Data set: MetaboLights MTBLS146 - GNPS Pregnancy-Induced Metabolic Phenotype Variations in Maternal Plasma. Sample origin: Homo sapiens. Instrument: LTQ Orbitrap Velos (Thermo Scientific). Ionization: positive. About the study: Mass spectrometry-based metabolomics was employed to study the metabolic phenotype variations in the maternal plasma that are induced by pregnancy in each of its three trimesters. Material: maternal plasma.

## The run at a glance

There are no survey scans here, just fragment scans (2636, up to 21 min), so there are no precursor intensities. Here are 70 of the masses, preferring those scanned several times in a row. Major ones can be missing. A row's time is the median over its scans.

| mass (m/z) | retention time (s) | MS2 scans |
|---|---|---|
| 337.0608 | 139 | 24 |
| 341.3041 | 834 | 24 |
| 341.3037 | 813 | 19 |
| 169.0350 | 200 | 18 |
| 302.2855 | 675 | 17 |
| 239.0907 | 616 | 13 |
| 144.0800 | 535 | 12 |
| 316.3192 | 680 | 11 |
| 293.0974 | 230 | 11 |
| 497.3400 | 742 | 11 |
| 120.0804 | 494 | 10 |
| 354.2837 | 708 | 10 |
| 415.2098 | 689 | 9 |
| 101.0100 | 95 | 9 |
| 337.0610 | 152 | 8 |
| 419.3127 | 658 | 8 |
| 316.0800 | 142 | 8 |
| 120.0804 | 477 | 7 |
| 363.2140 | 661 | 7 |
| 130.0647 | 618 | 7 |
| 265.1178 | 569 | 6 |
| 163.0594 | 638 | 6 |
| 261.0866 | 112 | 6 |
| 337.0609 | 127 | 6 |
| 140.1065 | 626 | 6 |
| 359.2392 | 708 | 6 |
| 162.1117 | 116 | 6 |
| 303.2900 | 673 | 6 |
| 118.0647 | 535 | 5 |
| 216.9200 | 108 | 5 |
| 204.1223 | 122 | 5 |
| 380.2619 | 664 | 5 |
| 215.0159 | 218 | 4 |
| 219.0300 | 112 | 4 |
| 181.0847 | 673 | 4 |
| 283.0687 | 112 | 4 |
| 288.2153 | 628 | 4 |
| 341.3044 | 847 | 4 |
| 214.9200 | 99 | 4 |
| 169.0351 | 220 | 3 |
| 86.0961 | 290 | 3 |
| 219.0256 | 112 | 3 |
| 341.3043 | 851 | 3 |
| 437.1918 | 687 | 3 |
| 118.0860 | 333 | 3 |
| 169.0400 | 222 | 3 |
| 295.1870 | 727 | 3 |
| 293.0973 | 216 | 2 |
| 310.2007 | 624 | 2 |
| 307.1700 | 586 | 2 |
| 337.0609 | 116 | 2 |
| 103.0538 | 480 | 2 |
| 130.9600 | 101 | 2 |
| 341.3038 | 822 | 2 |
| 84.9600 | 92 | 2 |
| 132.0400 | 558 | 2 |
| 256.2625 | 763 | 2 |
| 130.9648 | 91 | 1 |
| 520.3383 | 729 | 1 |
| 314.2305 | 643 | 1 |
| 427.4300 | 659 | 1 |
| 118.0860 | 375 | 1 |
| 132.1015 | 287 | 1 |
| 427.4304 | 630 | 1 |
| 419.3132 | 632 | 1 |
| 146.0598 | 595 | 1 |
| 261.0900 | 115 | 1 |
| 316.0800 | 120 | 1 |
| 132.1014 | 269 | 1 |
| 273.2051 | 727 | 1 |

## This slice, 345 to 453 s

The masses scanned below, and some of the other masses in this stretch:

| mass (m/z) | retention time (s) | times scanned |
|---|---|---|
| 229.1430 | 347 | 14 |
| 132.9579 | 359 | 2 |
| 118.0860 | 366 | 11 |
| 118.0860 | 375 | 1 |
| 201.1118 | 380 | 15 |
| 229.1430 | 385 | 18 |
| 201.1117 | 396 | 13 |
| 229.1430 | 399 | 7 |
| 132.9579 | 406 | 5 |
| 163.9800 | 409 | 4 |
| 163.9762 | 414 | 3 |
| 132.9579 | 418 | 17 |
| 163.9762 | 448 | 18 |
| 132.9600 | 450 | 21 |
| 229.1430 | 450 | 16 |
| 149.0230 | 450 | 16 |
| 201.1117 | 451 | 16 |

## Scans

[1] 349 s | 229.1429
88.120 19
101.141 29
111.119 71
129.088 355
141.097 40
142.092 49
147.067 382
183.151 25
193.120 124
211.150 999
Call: The ion is C12H21O4+. This scan alone may not settle the call. Some main peaks are unassigned, so the spectrum may be mixed.

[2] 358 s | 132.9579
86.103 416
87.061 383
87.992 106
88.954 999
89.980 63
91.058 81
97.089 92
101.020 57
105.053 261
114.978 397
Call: Likely inorganic or metal-containing ion. This scan alone may not settle the call.

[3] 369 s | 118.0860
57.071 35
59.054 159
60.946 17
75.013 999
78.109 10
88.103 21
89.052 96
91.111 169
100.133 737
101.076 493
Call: Best ion formula, uncertain: C5H12NO2+. Some main peaks are unassigned, so the spectrum may be mixed.

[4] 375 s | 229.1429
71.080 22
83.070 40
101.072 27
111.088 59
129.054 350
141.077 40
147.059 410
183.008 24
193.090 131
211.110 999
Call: The ion is C12H21O4+. This scan alone may not settle the call. Some main peaks are unassigned, so the spectrum may be mixed.

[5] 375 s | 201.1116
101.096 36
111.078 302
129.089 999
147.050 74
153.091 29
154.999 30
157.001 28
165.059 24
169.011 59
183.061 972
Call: Best ion formula, uncertain: C10H17O4+. This scan alone may not settle the call. Some main peaks are unassigned, so the spectrum may be mixed.

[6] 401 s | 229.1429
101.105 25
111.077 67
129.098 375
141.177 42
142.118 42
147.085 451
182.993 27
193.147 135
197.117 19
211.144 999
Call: Best ion formula, uncertain: C12H21O4+. This scan alone may not settle the call. Some main peaks are unassigned, so the spectrum may be mixed.

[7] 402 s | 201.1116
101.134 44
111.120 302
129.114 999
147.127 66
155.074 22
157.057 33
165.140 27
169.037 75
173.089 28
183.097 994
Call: Best ion formula, uncertain: C10H17O4+. This scan alone may not settle the call. Some main peaks are unassigned, so the spectrum may be mixed.

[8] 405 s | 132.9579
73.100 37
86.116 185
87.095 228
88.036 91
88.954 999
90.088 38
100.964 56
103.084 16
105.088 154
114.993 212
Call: Likely inorganic or metal-containing ion. This scan alone may not settle the call.

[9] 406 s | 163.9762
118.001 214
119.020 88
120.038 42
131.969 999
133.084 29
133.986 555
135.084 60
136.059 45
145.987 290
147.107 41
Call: Likely inorganic or metal-containing ion. This scan alone may not settle the call.

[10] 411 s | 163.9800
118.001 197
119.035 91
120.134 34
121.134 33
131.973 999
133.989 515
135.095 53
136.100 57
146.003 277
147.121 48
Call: Likely inorganic or metal-containing ion.

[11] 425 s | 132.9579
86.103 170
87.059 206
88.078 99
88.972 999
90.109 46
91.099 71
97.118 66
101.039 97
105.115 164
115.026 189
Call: Likely inorganic or metal-containing ion. This scan alone may not settle the call.

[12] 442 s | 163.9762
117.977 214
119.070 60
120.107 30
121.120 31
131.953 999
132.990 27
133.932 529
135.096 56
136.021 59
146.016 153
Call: Likely inorganic or metal-containing ion. This scan alone may not settle the call.

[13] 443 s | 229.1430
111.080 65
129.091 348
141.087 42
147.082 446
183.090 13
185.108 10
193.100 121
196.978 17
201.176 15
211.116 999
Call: Best ion formula, uncertain: C12H21O4+. This scan alone may not settle the call. Some main peaks are unassigned, so the spectrum may be mixed.

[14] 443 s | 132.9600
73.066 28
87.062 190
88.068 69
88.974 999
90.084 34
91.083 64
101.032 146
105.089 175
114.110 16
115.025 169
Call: Likely inorganic or metal-containing ion. This scan alone may not settle the call.

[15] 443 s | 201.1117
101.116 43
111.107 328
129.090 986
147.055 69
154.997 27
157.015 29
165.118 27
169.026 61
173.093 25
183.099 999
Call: Best ion formula, uncertain: C10H17O4+. This scan alone may not settle the call.

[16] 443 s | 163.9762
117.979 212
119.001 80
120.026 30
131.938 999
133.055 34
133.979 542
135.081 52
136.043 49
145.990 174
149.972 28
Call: Likely inorganic or metal-containing ion.

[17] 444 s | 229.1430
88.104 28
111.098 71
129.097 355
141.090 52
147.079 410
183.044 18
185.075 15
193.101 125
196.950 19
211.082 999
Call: Best ion formula, uncertain: C12H21O4+. This scan alone may not settle the call. Some main peaks are unassigned, so the spectrum may be mixed.

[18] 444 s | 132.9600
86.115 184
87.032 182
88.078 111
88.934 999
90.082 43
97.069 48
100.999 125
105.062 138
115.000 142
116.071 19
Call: Likely inorganic or metal-containing ion. This scan alone may not settle the call.

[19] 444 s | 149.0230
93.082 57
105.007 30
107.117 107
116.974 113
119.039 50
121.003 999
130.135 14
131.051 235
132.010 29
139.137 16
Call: Best ion formula, uncertain: C8H5O3+. This scan alone may not settle the call. Some main peaks are unassigned, so the spectrum may be mixed.

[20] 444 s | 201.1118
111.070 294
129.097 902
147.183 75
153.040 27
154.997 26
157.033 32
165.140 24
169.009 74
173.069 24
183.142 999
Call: Best ion formula, uncertain: C10H17O4+. This scan alone may not settle the call. Some main peaks are unassigned, so the spectrum may be mixed.

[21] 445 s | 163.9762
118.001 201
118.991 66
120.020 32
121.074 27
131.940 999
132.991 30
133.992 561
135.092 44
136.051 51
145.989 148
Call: Likely inorganic or metal-containing ion. This scan alone may not settle the call.

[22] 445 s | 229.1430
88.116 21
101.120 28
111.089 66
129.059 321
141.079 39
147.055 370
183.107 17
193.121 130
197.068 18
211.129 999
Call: Best ion formula, uncertain: C12H21O4+. This scan alone may not settle the call.

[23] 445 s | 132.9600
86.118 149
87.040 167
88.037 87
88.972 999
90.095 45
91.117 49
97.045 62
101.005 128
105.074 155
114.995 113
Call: Likely inorganic or metal-containing ion. This scan alone may not settle the call.

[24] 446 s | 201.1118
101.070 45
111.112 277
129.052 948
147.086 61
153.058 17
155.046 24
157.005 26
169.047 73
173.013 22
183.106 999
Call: Best ion formula, uncertain: C10H17O4+. This scan alone may not settle the call. Some main peaks are unassigned, so the spectrum may be mixed.

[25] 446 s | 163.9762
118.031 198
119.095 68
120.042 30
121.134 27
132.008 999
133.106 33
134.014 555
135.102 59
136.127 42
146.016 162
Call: Likely inorganic or metal-containing ion. This scan alone may not settle the call.

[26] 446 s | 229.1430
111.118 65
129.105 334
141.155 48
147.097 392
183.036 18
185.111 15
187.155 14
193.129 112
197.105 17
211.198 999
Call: Best ion formula, uncertain: C12H21O4+. This scan alone may not settle the call. Some main peaks are unassigned, so the spectrum may be mixed.

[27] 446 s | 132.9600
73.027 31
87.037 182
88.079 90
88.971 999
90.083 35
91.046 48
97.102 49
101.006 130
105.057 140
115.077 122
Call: Likely inorganic or metal-containing ion. This scan alone may not settle the call.

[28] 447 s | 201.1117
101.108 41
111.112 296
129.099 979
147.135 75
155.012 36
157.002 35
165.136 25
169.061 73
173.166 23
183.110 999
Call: Best ion formula, uncertain: C10H17O4+. This scan alone may not settle the call. Some main peaks are unassigned, so the spectrum may be mixed.

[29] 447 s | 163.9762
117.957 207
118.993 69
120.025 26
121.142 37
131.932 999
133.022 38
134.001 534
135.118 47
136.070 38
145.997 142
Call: Likely inorganic or metal-containing ion. This scan alone may not settle the call.

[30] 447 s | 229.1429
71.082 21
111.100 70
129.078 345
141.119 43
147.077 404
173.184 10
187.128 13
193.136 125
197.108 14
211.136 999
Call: Best ion formula, uncertain: C12H21O4+. This scan alone may not settle the call.

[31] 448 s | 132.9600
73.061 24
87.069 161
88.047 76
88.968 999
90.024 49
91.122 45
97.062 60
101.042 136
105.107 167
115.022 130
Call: Likely inorganic or metal-containing ion. This scan alone may not settle the call.

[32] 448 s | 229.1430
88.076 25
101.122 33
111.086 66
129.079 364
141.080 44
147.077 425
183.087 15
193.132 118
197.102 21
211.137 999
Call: Best ion formula, uncertain: C12H21O4+. This scan alone may not settle the call. Some main peaks are unassigned, so the spectrum may be mixed.

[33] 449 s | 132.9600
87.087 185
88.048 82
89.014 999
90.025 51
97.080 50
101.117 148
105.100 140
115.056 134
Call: Likely inorganic or metal-containing ion. This scan alone may not settle the call.

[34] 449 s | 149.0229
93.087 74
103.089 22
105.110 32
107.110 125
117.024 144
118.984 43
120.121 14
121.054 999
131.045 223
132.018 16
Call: Best ion formula, uncertain: C8H5O3+. This scan alone may not settle the call. Some main peaks are unassigned, so the spectrum may be mixed.

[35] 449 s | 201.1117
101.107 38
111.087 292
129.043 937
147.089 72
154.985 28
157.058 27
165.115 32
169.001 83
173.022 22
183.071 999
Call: Best ion formula, uncertain: C10H17O4+. This scan alone may not settle the call. Some main peaks are unassigned, so the spectrum may be mixed.

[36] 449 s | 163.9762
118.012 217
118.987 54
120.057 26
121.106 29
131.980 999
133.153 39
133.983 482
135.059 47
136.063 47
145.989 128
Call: Likely inorganic or metal-containing ion. This scan alone may not settle the call.

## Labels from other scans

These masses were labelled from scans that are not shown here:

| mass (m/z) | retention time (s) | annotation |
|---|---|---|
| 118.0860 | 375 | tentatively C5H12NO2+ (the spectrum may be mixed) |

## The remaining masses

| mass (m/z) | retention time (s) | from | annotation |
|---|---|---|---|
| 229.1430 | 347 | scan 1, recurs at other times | probably C12H21O4+ (the spectrum may be mixed) (perhaps background, or a peak's tail) |
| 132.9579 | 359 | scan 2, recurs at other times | probably an inorganic or metal-containing ion (perhaps background, or a peak's tail) |
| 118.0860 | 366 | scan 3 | tentatively C5H12NO2+ (the spectrum may be mixed) |
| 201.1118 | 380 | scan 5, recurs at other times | tentatively C10H17O4+ (the spectrum may be mixed) (perhaps background, or a peak's tail) |
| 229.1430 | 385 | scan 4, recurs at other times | probably C12H21O4+ (the spectrum may be mixed) (perhaps background, or a peak's tail) |
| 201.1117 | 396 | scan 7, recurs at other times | tentatively C10H17O4+ (the spectrum may be mixed) (perhaps background, or a peak's tail) |
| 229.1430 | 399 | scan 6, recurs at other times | tentatively C12H21O4+ (the spectrum may be mixed) (perhaps background, or a peak's tail) |
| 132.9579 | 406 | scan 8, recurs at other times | probably an inorganic or metal-containing ion (perhaps background, or a peak's tail) |
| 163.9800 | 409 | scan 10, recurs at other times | probably an inorganic or metal-containing ion (perhaps background, or a peak's tail) |
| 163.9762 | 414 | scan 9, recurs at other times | probably an inorganic or metal-containing ion (perhaps background, or a peak's tail) |
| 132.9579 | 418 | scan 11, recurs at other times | probably an inorganic or metal-containing ion (perhaps background, or a peak's tail) |
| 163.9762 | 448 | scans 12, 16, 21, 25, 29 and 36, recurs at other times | probably an inorganic or metal-containing ion (perhaps background, or a peak's tail) |
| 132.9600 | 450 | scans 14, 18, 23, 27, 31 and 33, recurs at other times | probably an inorganic or metal-containing ion (perhaps background, or a peak's tail) |
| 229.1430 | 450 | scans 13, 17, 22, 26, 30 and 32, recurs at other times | tentatively C12H21O4+ (the spectrum may be mixed) (perhaps background, or a peak's tail) |
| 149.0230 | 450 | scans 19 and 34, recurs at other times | tentatively C8H5O3+ (the spectrum may be mixed) (perhaps background, or a peak's tail) |
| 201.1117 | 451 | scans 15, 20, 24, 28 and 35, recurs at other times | tentatively C10H17O4+ (perhaps background, or a peak's tail) |